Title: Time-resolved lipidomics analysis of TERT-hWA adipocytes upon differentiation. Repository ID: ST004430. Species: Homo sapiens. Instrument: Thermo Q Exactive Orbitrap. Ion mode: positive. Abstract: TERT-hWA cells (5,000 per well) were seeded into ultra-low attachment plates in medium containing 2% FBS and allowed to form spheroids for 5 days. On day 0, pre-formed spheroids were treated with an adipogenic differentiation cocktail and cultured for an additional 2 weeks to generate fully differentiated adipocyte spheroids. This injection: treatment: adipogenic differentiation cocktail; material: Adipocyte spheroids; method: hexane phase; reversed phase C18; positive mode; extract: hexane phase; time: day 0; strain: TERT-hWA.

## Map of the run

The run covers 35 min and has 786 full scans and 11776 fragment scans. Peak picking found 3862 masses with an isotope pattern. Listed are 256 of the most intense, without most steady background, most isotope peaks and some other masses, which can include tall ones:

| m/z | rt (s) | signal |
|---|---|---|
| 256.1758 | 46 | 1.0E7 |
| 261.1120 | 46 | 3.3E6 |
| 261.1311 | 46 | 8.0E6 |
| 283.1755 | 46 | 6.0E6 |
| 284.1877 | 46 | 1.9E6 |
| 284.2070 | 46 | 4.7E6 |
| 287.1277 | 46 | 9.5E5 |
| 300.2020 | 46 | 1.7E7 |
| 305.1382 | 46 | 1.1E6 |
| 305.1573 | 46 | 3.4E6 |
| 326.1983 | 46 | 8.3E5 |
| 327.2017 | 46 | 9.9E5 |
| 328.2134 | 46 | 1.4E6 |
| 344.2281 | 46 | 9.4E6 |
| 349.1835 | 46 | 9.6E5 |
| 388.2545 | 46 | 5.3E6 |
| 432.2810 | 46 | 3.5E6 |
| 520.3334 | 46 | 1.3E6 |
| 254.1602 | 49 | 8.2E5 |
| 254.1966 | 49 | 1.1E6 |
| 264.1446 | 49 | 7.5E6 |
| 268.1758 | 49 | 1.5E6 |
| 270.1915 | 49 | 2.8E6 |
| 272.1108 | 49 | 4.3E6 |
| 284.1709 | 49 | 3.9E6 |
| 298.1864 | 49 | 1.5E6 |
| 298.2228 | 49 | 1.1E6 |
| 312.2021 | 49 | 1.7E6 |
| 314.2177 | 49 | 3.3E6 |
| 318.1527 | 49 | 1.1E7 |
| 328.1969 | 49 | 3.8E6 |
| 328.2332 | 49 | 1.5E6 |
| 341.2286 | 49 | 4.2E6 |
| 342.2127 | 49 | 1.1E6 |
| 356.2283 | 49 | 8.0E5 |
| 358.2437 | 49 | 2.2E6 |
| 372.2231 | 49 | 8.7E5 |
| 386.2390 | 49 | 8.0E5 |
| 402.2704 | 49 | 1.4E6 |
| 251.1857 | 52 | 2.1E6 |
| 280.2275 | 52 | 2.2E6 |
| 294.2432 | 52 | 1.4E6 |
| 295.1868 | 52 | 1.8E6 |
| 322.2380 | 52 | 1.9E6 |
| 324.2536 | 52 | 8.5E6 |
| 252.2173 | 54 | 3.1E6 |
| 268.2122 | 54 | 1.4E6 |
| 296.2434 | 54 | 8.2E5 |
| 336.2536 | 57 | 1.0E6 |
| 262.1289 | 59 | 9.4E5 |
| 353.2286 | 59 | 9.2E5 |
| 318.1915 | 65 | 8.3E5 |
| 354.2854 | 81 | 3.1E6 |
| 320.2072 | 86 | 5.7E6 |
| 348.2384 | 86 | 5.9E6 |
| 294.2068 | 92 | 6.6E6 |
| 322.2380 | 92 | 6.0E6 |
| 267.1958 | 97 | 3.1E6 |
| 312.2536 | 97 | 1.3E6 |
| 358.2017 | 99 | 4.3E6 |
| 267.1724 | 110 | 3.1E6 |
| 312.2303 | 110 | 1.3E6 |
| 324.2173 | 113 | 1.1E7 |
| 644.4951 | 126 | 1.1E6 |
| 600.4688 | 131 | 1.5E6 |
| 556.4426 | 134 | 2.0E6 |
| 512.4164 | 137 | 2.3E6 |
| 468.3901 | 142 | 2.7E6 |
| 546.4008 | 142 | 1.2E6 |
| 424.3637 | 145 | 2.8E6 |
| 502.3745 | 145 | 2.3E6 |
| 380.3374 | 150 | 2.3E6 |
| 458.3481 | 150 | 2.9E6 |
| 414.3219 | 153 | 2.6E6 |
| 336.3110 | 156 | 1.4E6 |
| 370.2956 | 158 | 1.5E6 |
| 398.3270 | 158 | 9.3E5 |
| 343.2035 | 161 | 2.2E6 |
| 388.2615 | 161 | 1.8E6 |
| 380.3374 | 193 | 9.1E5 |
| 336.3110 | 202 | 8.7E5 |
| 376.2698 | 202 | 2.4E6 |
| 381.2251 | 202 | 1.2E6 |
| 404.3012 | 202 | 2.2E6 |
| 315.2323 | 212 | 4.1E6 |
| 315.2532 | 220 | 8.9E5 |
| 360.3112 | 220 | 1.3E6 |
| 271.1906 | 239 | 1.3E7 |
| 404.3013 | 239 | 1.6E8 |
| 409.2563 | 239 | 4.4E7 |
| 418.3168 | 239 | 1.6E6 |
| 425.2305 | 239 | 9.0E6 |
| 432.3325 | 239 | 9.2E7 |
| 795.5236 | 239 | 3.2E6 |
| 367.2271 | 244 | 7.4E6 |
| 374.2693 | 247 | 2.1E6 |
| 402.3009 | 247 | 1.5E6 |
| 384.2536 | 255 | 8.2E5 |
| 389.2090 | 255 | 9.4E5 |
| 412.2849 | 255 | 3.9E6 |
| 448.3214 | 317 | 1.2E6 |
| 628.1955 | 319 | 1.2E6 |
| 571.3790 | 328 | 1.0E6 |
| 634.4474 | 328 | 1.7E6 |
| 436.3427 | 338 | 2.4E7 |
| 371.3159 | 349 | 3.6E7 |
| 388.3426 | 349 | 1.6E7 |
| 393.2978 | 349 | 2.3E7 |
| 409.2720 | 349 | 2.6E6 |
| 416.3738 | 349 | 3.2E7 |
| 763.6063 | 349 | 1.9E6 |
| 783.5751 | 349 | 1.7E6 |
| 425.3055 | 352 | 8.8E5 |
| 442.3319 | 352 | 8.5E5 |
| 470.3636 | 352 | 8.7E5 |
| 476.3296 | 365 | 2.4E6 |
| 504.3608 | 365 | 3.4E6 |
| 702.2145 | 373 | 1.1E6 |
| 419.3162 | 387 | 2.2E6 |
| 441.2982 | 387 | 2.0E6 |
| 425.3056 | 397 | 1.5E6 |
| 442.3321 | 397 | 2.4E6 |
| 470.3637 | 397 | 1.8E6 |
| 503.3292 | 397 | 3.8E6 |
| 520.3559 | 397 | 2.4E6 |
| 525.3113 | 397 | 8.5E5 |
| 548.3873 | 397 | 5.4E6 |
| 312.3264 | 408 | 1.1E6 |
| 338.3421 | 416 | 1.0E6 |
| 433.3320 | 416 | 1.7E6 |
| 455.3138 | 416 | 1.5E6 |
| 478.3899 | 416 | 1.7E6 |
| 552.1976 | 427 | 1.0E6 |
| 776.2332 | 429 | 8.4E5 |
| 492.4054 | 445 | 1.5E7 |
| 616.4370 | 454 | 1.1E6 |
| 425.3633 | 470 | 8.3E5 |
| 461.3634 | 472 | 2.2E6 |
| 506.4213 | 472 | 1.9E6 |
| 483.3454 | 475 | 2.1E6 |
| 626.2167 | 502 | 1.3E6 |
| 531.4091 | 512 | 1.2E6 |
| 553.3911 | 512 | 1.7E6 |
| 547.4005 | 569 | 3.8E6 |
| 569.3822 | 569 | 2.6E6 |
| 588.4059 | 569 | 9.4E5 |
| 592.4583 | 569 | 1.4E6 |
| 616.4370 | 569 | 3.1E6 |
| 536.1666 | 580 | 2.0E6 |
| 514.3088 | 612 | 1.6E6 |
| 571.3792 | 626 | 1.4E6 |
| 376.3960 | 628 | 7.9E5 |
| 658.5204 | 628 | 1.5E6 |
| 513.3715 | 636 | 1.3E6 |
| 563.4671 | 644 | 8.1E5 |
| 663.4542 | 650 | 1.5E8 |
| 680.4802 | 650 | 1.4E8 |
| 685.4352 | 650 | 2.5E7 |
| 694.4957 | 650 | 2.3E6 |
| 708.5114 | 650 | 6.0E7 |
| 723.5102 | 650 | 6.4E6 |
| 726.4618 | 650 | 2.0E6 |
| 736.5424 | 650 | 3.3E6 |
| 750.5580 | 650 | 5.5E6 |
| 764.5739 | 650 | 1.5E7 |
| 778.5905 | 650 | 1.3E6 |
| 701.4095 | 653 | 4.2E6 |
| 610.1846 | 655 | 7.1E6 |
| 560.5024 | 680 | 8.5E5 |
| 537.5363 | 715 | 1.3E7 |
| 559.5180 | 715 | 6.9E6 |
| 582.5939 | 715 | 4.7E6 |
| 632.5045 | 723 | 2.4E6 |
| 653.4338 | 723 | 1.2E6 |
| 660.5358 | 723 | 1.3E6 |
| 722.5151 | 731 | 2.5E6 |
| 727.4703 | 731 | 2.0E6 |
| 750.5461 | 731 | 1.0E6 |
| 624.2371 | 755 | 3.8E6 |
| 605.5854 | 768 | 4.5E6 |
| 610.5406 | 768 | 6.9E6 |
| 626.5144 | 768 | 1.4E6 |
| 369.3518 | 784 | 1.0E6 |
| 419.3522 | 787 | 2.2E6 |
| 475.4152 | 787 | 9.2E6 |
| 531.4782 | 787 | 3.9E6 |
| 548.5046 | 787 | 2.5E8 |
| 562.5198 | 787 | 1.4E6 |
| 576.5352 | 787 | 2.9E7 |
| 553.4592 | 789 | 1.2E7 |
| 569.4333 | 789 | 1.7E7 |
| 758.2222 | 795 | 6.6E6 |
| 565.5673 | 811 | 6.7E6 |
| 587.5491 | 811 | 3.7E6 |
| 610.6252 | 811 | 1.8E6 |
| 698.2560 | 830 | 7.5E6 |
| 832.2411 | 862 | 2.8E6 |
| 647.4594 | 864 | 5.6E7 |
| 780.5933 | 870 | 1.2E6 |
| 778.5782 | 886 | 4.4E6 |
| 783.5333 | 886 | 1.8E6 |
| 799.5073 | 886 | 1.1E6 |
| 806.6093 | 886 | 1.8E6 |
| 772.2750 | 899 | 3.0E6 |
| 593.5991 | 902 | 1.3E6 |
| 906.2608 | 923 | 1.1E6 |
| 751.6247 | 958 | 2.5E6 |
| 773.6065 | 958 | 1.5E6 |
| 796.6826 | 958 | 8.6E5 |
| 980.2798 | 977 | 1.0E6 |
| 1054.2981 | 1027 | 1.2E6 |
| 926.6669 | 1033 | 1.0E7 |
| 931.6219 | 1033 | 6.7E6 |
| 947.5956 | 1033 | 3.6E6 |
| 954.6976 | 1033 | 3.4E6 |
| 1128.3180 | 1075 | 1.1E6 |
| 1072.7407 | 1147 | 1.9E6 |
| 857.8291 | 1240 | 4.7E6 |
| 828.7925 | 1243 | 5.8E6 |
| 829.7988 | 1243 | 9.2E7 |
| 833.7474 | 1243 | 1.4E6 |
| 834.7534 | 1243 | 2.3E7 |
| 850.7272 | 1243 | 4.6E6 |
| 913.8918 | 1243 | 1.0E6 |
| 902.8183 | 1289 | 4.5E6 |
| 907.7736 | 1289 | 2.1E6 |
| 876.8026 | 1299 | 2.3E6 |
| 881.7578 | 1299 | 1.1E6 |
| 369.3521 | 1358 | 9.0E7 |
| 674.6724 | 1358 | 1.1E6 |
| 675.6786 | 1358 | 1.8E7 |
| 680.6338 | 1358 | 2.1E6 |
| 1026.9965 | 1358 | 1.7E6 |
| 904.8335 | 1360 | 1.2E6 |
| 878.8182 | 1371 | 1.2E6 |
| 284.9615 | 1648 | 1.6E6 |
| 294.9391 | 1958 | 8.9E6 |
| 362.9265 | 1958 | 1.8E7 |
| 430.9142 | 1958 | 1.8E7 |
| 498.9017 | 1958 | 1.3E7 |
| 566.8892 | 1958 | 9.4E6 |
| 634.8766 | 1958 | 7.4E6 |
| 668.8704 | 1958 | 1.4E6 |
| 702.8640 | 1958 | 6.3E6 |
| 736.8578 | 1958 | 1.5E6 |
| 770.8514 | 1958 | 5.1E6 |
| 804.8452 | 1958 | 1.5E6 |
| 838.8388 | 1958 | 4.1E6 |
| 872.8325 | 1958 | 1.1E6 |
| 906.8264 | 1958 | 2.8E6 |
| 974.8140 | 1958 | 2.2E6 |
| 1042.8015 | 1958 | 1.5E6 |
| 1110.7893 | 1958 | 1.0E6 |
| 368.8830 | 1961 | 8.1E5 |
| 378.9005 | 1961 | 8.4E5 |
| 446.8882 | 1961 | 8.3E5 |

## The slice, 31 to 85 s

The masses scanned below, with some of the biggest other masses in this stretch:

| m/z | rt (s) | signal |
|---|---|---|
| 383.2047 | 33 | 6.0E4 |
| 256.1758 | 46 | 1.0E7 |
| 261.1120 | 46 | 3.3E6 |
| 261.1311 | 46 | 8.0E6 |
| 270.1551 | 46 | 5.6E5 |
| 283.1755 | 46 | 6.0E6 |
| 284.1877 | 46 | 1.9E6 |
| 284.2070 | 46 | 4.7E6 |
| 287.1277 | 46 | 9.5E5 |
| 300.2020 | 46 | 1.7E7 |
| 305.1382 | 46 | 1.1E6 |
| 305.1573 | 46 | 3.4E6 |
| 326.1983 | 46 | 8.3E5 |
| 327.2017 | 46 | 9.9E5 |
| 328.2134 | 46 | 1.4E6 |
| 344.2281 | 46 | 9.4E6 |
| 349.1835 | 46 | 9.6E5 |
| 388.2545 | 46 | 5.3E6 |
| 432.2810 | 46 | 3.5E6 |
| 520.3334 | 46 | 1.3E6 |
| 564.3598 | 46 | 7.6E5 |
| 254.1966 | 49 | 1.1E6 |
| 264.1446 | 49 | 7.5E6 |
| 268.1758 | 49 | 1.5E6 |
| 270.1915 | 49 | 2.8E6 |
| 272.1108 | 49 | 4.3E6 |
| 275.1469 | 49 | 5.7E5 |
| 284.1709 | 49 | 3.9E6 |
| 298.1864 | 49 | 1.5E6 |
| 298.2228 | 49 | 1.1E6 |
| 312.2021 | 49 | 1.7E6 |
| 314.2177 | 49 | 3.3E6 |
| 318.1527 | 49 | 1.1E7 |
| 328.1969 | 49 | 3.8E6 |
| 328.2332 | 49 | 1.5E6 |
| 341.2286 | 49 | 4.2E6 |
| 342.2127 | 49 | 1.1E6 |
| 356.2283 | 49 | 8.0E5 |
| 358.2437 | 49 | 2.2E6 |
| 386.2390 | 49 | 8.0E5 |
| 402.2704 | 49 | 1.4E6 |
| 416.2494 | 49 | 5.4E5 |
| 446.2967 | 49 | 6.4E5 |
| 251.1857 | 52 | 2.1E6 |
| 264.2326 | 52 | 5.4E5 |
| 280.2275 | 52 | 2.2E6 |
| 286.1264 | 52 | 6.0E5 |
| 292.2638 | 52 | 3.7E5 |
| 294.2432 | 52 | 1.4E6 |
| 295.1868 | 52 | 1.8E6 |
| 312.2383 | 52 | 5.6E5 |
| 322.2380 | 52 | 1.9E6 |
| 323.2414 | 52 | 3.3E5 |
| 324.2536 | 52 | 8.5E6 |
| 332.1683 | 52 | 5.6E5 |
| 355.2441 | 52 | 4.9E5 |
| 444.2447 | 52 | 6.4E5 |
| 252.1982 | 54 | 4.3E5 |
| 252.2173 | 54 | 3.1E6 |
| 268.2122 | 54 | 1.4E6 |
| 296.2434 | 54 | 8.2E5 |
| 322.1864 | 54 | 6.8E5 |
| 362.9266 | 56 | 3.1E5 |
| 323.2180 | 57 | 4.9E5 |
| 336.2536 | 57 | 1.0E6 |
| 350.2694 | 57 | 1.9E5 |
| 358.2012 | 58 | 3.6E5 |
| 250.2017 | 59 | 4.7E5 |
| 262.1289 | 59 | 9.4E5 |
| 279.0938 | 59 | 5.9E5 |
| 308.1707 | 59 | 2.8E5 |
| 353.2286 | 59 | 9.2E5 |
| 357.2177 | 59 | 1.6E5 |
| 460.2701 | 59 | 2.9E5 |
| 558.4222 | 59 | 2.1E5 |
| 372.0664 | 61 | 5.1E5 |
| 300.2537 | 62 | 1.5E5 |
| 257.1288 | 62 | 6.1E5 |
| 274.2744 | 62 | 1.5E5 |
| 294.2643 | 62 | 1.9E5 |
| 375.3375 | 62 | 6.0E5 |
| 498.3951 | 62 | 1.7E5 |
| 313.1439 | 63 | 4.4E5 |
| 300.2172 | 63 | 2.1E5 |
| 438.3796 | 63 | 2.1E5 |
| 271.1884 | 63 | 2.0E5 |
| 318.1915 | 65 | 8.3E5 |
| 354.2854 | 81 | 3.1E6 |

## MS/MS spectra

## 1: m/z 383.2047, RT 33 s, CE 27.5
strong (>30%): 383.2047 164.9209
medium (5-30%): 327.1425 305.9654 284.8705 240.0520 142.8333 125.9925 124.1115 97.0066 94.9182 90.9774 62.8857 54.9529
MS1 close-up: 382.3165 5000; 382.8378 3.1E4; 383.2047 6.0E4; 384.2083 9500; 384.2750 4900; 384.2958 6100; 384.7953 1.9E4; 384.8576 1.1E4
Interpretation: Ion formula probably C18H32NaO7+. The call may need more than this one scan. Much of the strong signal is not assigned to this ion.

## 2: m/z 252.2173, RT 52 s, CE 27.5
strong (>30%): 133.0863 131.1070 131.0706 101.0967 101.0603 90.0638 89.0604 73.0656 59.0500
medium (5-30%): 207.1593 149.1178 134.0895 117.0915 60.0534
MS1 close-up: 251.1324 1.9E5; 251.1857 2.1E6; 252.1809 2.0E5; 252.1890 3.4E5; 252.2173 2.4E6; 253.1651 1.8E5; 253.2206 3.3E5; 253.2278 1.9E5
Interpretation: Likely formula C12H26O4 ([M+NH4]+, ion C12H30NO4+). Likely class: Organooxygen compounds.
Peak assignments: m/z 207.1593 C10H23O4+ loss of C2H7N; m/z 149.1178 C7H17O3+; m/z 133.0863 C6H13O3+; m/z 131.1070 C7H15O2+; m/z 131.0706 C6H11O3+; m/z 117.0915 C6H13O2+; m/z 101.0967 C6H13O+; m/z 101.0603 C5H9O2+; m/z 89.0604 C4H9O2+; m/z 73.0656 C4H9O+; m/z 59.0500 C3H7O+

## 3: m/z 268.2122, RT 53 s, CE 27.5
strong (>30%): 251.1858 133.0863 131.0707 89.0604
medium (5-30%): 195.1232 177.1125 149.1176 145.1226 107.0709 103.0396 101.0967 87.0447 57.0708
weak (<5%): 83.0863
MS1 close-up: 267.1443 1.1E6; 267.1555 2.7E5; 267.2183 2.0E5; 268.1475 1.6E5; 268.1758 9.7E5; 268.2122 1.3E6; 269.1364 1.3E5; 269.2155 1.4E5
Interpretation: [M+NH4]+ of C12H26O5, probably Tetraethyleneglycol monobutyl ether, CCCCOCCOCCOCCOCCO.
Peak assignments: m/z 251.1858 C12H27O5+ loss of NH3; m/z 195.1232 C8H19O5+ loss of C4H11N; m/z 149.1176 C7H17O3+; m/z 145.1226 C8H17O2+; m/z 133.0863 C6H13O3+; m/z 131.0707 C6H11O3+; m/z 107.0709 C4H11O3+; m/z 103.0396 C4H7O3+; m/z 101.0967 C6H13O+; m/z 89.0604 C4H9O2+; m/z 87.0447 C4H7O2+; m/z 83.0863 C6H11+; m/z 57.0708 C4H9+
Ranked candidates for C12H26O5 [M+NH4]+: Tetraethyleneglycol monobutyl ether, CCCCOCCOCCOCCOCCO: 0.88; none of these: 0.12

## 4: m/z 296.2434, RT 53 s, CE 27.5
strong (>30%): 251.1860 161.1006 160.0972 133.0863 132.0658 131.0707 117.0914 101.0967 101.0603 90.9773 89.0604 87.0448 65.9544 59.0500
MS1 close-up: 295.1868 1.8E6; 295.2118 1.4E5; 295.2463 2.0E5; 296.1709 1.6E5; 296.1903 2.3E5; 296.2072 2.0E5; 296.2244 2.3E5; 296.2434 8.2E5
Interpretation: Ion formula probably C14H34NO5+. The call may need more than this one scan. The spectrum may be mixed.
Peak assignments: m/z 251.1860 C12H27O5+ loss of C2H7N; m/z 160.0972 C7H14NO3+; m/z 133.0863 C6H13O3+; m/z 131.0707 C6H11O3+; m/z 117.0914 C6H13O2+; m/z 101.0967 C6H13O+; m/z 101.0603 C5H9O2+; m/z 89.0604 C4H9O2+; m/z 87.0448 C4H7O2+; m/z 59.0500 C3H7O+

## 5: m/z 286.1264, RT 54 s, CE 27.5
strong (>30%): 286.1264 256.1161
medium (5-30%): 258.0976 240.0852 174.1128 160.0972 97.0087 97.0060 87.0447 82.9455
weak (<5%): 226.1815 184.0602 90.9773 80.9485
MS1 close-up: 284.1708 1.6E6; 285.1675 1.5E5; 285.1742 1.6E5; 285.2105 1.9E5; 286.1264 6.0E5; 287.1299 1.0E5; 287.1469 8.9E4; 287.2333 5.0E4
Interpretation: Ion formula probably C11H21NNaO6+. This ion alone may not settle the call.
Peak assignments: m/z 286.1264 precursor; m/z 256.1161 C10H19NNaO5+ loss of CH2O; m/z 240.0852 C9H15NNaO5+ loss of C2H6O; m/z 184.0602 C8H10NO4+; m/z 174.1128 C8H16NO3+; m/z 160.0972 C7H14NO3+; m/z 87.0447 C4H7O2+

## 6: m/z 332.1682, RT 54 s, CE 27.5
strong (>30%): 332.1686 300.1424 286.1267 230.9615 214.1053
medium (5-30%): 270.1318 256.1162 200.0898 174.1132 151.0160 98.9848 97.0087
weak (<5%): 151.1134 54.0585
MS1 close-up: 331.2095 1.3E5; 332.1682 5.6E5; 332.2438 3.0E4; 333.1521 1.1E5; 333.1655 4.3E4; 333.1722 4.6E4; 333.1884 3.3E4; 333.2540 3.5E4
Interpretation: Ion formula probably C13H27NNaO7+. This ion alone may not settle the call.
Peak assignments: m/z 332.1686 precursor; m/z 300.1424 C12H23NNaO6+ loss of CH4O; m/z 286.1267 C11H21NNaO6+ loss of C2H6O; m/z 270.1318 C11H21NNaO5+ loss of C2H6O2; m/z 256.1162 C10H19NNaO5+ loss of C3H8O2; m/z 214.1053 C8H17NNaO4+; m/z 200.0898 C7H15NNaO4+; m/z 174.1132 C8H16NO3+

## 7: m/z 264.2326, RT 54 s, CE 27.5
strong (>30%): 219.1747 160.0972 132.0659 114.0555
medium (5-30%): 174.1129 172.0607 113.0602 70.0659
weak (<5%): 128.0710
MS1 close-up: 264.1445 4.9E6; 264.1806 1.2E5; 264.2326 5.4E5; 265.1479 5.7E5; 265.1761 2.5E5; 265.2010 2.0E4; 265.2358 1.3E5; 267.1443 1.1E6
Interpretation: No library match. No formula scored well. Losses from the precursor: C2H7N to 219.1747. The spectrum may be mixed.

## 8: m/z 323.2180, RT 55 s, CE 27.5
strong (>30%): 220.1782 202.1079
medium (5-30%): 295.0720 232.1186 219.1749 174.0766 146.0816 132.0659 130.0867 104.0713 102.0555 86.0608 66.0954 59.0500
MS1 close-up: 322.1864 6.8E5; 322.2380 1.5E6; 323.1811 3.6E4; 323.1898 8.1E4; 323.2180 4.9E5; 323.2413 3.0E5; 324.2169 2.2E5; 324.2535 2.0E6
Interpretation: Ion formula probably C14H31N2O6+. This ion alone may not settle the call.
Peak assignments: m/z 174.0766 C7H12NO4+; m/z 146.0816 C6H12NO3+; m/z 132.0659 C5H10NO3+; m/z 130.0867 C6H12NO2+; m/z 104.0713 C4H10NO2+; m/z 102.0555 C4H8NO2+; m/z 86.0608 C4H8NO+; m/z 59.0500 C3H7O+

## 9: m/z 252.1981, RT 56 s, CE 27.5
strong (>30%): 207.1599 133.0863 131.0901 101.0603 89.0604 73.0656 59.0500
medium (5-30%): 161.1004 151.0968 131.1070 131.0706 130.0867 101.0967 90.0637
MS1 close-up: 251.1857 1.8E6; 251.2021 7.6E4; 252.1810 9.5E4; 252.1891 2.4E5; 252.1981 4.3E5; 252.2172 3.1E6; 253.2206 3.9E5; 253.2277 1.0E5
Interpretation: Ion formula probably C15H26NO2+. The spectrum may be mixed.
Peak assignments: m/z 131.1070 C7H15O2+; m/z 130.0867 C6H12NO2+; m/z 101.0967 C6H13O+; m/z 101.0603 C5H9O2+; m/z 73.0656 C4H9O+; m/z 59.0500 C3H7O+

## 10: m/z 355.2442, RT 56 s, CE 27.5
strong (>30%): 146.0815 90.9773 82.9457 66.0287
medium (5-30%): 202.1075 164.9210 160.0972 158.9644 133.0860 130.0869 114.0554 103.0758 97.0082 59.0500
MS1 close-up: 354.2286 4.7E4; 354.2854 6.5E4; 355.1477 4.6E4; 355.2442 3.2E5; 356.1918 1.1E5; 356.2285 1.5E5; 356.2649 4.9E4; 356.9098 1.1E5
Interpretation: Ion formula probably C15H35N2O7+. This ion alone may not settle the call. Much of the strong signal is not assigned to this ion.

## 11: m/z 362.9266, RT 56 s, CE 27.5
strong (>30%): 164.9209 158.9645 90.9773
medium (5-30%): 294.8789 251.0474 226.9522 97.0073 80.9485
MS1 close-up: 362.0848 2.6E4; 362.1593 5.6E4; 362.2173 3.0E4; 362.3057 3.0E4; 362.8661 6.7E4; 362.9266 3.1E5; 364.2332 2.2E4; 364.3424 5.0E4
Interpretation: Likely salt cluster ion.

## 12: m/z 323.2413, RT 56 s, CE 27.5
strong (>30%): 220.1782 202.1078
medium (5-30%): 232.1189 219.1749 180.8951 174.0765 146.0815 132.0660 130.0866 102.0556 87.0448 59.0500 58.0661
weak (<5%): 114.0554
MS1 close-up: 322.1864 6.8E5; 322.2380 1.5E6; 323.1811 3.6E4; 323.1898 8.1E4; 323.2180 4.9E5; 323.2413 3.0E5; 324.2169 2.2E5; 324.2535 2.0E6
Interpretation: The ion is C19H32NO3+. What was isolated is the M+1 isotope of that ion. The spectrum may be mixed.

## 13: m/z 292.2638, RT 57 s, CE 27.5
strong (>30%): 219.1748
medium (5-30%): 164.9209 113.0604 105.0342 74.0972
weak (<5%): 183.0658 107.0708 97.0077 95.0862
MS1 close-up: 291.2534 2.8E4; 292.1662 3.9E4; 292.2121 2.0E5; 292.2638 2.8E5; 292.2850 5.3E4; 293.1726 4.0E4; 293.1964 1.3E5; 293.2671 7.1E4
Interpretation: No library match. Formula candidates: C19H34NO+ 0.56. If right, neutral C19H33NO, [M+H]+. Under C19H34NO+: assigned ions: 219.1748 C15H23O+, 105.0342 C7H5O+, 95.0862 C7H11+, 74.0972 C4H12N+. The spectrum may be mixed.

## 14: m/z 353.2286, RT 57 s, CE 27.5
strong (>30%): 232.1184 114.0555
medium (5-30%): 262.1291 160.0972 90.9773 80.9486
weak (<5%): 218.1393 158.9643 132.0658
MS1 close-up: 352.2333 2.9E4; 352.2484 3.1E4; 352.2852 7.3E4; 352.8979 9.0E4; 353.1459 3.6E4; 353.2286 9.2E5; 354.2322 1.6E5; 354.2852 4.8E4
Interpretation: Ion formula probably C15H33N2O7+. This ion alone may not settle the call. Much of the strong signal is not assigned to this ion.

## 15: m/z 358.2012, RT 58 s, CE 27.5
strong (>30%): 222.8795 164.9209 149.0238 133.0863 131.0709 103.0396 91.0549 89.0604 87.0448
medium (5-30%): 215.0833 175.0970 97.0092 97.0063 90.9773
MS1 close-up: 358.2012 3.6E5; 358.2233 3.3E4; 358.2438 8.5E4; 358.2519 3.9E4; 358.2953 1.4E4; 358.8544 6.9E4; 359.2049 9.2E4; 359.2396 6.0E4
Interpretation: Ion formula probably C21H28NO4+. This scan alone may not settle the call.
Peak assignments: m/z 175.0970 C8H15O4+; m/z 149.0238 C8H5O3+; m/z 131.0709 C6H11O3+; m/z 103.0396 C4H7O3+; m/z 91.0549 C7H7+; m/z 87.0448 C4H7O2+

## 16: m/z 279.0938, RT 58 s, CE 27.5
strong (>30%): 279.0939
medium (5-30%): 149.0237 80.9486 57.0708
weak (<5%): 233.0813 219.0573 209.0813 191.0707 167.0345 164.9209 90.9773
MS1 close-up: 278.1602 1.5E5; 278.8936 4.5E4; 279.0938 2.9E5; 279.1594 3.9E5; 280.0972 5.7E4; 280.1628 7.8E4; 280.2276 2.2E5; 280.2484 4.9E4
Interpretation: Ion formula probably C18H16OP+. The spectrum may be mixed.

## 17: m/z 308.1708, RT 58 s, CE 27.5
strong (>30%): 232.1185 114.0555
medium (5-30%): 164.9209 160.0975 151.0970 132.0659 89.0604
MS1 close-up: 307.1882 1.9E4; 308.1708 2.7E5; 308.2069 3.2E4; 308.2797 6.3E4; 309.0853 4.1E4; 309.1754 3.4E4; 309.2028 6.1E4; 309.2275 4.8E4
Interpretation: Likely formula C13H25NO7 ([M+H]+, ion C13H26NO7+).
Peak assignments: m/z 232.1185 C10H18NO5+ loss of C3H8O2; m/z 160.0975 C7H14NO3+; m/z 151.0970 C6H15O4+; m/z 132.0659 C5H10NO3+; m/z 114.0555 C5H8NO2+; m/z 89.0604 C4H9O2+

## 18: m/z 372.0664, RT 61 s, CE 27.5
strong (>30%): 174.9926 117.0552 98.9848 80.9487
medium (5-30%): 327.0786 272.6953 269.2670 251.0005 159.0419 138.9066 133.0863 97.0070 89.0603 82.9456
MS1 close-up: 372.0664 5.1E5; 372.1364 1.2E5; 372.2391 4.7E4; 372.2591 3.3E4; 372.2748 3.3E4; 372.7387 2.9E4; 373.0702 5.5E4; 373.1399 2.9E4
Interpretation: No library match. No formula scored well. Small ions: 133.0863 C6H13O3+, 117.0552 C5H9O3+, 89.0603 C4H9O2+.

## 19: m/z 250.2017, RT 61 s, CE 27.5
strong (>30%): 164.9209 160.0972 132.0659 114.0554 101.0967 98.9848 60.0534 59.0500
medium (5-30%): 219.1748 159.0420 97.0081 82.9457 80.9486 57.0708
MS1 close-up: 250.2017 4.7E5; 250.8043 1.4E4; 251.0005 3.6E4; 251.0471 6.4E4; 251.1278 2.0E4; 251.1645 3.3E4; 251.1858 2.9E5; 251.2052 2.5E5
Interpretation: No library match. No formula scored well. Small ions: 101.0967 C6H13O+.

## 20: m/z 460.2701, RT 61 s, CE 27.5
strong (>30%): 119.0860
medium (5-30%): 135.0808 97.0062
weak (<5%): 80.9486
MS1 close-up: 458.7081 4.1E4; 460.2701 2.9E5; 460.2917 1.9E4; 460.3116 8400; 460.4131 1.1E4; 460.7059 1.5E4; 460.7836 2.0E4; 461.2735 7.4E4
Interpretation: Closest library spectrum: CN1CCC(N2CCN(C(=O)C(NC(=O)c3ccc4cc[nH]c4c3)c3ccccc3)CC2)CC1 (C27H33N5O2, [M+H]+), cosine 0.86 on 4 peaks; too weak to name it. Formula candidates: C26H38NO6+ 0.77. Under C26H38NO6+: fragments: 135.0808 C9H11O+, 119.0860 C9H11+.

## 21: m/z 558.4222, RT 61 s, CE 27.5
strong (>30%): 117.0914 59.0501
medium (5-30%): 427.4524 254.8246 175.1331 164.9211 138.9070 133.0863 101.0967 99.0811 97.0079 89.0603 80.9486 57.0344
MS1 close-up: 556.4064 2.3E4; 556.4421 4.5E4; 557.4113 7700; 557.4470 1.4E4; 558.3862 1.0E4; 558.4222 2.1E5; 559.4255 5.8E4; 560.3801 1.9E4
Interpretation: [M+NH4]+ of C27H56O10, probably PPG (9), CC(O)COC(C)COC(C)COC(C)COC(C)COC(C)COC(C)COC(C)COC(C)CO.
Peak assignments: m/z 175.1331 C9H19O3+; m/z 133.0863 C6H13O3+; m/z 117.0914 C6H13O2+; m/z 101.0967 C6H13O+; m/z 99.0811 C6H11O+; m/z 89.0603 C4H9O2+; m/z 59.0501 C3H7O+; m/z 57.0344 C3H5O+
Ranked candidates for C27H56O10 [M+NH4]+: PPG (9), CC(O)COC(C)COC(C)COC(C)COC(C)COC(C)COC(C)COC(C)COC(C)CO: 0.82; none of these: 0.18

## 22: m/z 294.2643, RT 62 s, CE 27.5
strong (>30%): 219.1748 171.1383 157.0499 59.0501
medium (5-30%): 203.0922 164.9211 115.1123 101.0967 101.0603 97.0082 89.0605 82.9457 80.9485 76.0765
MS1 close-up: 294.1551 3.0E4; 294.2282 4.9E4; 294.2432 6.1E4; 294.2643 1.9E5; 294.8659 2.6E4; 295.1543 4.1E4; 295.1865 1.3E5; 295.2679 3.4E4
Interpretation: Ion formula probably C15H36NO4+. The spectrum may be mixed.

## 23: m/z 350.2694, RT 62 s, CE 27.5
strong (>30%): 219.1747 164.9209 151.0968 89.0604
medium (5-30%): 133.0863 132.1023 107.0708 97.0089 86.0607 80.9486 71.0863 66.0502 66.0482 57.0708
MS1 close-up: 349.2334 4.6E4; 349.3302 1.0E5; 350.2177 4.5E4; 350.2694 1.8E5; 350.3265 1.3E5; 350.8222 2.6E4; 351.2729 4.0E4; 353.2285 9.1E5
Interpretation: Likely formula C21H35NO3 ([M+H]+, ion C21H36NO3+). The spectrum may be mixed.
Peak assignments: m/z 219.1747 C15H23O+; m/z 132.1023 C6H14NO2+; m/z 107.0708 C4H11O3+; m/z 86.0607 C4H8NO+; m/z 71.0863 C5H11+; m/z 57.0708 C4H9+

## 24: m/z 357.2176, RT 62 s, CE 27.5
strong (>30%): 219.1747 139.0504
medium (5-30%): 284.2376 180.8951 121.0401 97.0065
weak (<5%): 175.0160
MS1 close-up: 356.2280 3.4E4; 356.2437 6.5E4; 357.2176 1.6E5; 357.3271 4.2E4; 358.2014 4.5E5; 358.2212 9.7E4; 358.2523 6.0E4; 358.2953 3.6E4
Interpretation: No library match. No formula scored well. Small ions: 139.0504 C6H7N2O2+.

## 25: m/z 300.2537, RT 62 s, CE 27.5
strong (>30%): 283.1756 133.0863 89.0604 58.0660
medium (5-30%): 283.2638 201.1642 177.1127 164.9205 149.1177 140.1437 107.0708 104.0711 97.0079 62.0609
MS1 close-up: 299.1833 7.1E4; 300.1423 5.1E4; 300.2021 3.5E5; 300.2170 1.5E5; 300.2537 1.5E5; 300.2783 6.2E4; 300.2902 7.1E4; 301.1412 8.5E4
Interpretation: Ion formula probably C17H34NO3+. The spectrum may be mixed.
Peak assignments: m/z 201.1642 C15H21+; m/z 149.1177 C7H17O3+; m/z 140.1437 C9H18N+; m/z 107.0708 C4H11O3+; m/z 104.0711 C4H10NO2+; m/z 62.0609 C2H8NO+; m/z 58.0660 C3H8N+

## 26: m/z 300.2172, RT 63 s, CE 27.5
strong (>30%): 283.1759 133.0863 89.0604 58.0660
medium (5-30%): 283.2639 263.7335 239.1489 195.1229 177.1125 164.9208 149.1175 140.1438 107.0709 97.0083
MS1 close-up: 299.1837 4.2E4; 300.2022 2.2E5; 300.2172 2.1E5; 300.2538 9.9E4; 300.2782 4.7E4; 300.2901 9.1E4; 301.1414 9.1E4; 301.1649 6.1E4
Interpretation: Ion formula probably C16H30NO4+. The spectrum may be mixed.
Peak assignments: m/z 149.1175 C7H17O3+; m/z 107.0709 C4H11O3+

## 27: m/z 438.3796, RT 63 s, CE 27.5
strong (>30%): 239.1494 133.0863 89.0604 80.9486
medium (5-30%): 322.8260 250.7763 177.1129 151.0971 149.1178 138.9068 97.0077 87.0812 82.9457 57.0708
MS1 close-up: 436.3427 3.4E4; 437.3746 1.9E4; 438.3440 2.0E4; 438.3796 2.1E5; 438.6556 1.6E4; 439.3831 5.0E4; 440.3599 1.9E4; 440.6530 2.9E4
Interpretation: Likely formula C23H48O6 ([M+NH4]+, ion C23H52NO6+).
Peak assignments: m/z 239.1494 C10H23O6+; m/z 151.0971 C6H15O4+; m/z 149.1178 C7H17O3+; m/z 87.0812 C5H11O+; m/z 57.0708 C4H9+

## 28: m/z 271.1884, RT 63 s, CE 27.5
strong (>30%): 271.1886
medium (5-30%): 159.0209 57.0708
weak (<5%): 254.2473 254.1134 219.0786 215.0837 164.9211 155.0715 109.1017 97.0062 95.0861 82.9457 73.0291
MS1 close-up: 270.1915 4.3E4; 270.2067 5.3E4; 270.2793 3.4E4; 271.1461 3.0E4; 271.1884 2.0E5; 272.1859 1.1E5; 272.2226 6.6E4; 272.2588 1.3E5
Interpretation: The ion is C13H28NaO4+. This ion alone may not settle the call.

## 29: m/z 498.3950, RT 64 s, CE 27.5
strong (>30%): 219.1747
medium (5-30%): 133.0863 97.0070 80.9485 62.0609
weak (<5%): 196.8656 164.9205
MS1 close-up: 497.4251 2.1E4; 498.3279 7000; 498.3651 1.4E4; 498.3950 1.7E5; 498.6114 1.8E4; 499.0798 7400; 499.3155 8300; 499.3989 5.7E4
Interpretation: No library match. Formula candidates: C32H52NO3+ 0.30. Small ions: 133.0863 C6H13O3+.

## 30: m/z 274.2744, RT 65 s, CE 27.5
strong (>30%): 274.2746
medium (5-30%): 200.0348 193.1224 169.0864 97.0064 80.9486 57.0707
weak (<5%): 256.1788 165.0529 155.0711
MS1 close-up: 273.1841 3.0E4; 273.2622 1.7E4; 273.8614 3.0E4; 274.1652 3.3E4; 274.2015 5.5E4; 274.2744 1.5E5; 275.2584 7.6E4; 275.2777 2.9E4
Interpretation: Ion formula probably C16H36NO2+. The spectrum may be mixed.

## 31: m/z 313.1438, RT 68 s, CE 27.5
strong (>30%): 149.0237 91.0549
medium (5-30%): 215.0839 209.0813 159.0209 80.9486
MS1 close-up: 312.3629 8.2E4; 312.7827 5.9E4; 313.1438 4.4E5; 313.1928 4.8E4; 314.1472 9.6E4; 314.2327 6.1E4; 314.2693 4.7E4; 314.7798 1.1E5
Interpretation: Likely Benzyl butyl phthalate, CCCCOC(=O)c1ccccc1C(=O)OCc1ccccc1 or a close isomer (C19H20O4, [M+H]+). Likely class: Benzene and substituted derivatives.
Peak assignments: m/z 209.0813 C11H13O4+; m/z 149.0237 C8H5O3+; m/z 91.0549 C7H7+

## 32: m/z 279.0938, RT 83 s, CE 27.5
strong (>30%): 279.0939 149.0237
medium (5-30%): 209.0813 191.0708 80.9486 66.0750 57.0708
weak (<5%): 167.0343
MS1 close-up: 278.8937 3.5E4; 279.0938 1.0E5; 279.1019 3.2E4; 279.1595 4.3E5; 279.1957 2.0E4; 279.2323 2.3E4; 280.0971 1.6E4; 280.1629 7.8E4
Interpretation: Ion formula probably C18H16OP+. Much of the strong signal is not assigned to this ion. The spectrum may be mixed.

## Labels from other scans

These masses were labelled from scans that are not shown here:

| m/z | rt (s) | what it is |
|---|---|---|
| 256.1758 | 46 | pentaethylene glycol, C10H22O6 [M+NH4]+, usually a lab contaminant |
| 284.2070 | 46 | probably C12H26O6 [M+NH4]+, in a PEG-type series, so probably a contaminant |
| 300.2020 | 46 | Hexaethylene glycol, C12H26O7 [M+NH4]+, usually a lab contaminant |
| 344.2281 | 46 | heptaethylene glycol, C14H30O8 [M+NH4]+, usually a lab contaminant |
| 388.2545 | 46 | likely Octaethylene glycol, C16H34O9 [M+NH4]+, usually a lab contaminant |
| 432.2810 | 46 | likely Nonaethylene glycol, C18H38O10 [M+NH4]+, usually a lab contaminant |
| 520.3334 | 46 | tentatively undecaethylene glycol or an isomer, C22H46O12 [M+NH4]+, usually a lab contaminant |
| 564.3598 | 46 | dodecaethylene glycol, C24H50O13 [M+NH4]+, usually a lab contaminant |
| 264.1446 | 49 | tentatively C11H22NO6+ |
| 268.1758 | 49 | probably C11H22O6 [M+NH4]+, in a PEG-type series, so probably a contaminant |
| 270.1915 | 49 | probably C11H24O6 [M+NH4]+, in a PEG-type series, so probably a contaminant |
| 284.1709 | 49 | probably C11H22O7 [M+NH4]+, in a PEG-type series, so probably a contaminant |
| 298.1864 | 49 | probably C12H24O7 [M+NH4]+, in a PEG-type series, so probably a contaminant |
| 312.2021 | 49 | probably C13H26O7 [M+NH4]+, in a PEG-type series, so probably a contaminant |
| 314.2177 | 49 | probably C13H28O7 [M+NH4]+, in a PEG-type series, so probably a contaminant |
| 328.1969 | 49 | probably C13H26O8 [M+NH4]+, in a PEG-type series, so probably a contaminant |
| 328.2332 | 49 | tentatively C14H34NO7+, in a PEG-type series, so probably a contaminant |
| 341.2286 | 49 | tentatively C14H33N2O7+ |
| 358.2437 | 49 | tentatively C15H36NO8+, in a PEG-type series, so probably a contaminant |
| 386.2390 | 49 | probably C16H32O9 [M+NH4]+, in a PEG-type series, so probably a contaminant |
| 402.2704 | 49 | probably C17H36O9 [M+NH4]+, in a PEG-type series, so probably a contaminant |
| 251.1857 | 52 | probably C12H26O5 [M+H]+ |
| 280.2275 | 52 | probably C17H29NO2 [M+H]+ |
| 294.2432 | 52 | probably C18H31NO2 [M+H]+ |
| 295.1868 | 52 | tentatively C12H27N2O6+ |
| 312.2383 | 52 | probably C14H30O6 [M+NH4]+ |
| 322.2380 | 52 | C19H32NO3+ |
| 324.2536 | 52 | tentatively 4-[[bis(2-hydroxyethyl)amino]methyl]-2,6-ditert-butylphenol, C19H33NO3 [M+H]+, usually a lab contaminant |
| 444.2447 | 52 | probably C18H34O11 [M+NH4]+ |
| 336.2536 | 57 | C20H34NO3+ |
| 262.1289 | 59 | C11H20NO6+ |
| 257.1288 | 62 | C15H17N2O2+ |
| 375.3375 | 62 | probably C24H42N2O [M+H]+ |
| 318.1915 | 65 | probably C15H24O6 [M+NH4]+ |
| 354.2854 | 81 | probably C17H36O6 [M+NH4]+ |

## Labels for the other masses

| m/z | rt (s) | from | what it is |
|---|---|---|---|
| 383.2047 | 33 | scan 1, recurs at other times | tentatively C18H32NaO7+ (the spectrum may be mixed) (perhaps background, or a peak's tail) |
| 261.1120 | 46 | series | likely an ethoxylated polymer, in a series with steps of C2H4O |
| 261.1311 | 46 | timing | probably [M+Na]+ of the molecule that gives 256.1758 (pentaethylene glycol), usually a lab contaminant |
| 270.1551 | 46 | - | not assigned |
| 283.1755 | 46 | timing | probably [M+H]+ of the molecule that gives 300.2020 (Hexaethylene glycol), usually a lab contaminant |
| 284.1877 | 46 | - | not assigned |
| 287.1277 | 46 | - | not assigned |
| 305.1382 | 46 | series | likely an ethoxylated polymer, in a series with steps of C2H4O |
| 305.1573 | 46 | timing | probably [M+Na]+ of the molecule that gives 300.2020 (Hexaethylene glycol), usually a lab contaminant |
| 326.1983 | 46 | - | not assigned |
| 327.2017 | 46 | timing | probably [M+H]+ of the molecule that gives 344.2281 (heptaethylene glycol), usually a lab contaminant |
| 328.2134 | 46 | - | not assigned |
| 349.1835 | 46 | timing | probably [M+Na]+ of the molecule that gives 344.2281 (heptaethylene glycol), usually a lab contaminant |
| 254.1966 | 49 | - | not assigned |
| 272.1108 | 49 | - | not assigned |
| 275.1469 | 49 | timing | probably [M+Na]+ of the molecule that gives 270.1915 (C11H24O6), in a PEG-type series, so probably a contaminant |
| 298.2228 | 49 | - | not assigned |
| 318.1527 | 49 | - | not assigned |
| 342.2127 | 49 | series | likely an ethoxylated polymer, in a series with steps of C2H4O |
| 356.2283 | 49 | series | likely an ethoxylated polymer, in a series with steps of C2H4O |
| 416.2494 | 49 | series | likely an ethoxylated polymer, in a series with steps of C2H4O |
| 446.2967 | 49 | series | likely an ethoxylated polymer, in a series with steps of C2H4O |
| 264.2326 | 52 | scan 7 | not assigned |
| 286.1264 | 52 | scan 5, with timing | C11H21NNaO6+, probably an in-source fragment of the molecule that gives 332.1683 (tentatively C13H27NNaO7+) |
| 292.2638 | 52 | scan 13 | not assigned |
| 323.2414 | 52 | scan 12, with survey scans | probably an isotope peak of 322.2380 |
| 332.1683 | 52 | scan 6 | tentatively C13H27NNaO7+ |
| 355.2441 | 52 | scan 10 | tentatively C15H35N2O7+ (the spectrum may be mixed) |
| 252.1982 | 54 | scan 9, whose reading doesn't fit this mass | not assigned |
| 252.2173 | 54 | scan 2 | probably C12H26O4 [M+NH4]+ |
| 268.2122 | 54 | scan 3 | likely Tetraethyleneglycol monobutyl ether, C12H26O5 [M+NH4]+, usually a lab contaminant |
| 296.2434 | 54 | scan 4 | tentatively C14H34NO5+ (the spectrum may be mixed) |
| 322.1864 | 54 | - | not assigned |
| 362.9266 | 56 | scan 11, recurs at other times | probably a salt cluster ion (perhaps background, or a peak's tail) |
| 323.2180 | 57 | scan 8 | tentatively C14H31N2O6+ |
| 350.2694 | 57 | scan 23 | probably C21H35NO3 [M+H]+ (the spectrum may be mixed) |
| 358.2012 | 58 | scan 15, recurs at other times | tentatively C21H28NO4+ (perhaps background, or a peak's tail) |
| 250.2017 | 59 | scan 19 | not assigned |
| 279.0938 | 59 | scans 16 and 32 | tentatively C18H16OP+ (the spectrum may be mixed) |
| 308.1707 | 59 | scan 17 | probably C13H25NO7 [M+H]+ |
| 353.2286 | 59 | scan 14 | tentatively C15H33N2O7+ (the spectrum may be mixed) |
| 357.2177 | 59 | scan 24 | not assigned |
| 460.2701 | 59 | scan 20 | not assigned |
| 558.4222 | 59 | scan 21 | likely PPG (9), C27H56O10 [M+NH4]+, usually a lab contaminant |
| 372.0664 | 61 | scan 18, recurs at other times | not assigned (perhaps background, or a peak's tail) |
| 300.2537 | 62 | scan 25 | tentatively C17H34NO3+ (the spectrum may be mixed) |
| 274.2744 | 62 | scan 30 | tentatively C16H36NO2+ (the spectrum may be mixed) |
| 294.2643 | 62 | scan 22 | tentatively C15H36NO4+ (the spectrum may be mixed) |
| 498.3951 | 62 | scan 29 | not assigned |
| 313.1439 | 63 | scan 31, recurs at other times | likely Benzyl butyl phthalate or an isomer, C19H20O4 [M+H]+, usually a lab contaminant (perhaps background, or a peak's tail) |
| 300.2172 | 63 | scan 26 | tentatively C16H30NO4+ (the spectrum may be mixed) |
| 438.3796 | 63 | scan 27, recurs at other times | probably C23H48O6 [M+NH4]+ (perhaps background, or a peak's tail) |
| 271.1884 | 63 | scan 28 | probably C13H28NaO4+ |

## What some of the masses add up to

- At 46 s, 3 masses probably come from one molecule, Hexaethylene glycol (C12H26O7), usually a lab contaminant: 300.2020 [M+NH4]+, 283.1755 [M+H]+ and 305.1573 [M+Na]+.
- At 46 s, 2 masses probably come from one molecule, pentaethylene glycol (C10H22O6), usually a lab contaminant: 256.1758 [M+NH4]+ and 261.1311 [M+Na]+.
- At 46 s, 3 masses probably come from one molecule, heptaethylene glycol (C14H30O8), usually a lab contaminant: 344.2281 [M+NH4]+, 327.2017 [M+H]+ and 349.1835 [M+Na]+.
- At 49 s, 2 masses probably come from one molecule, C11H24O6, in a PEG-type series, so probably a contaminant: 270.1915 [M+NH4]+ and 275.1469 [M+Na]+.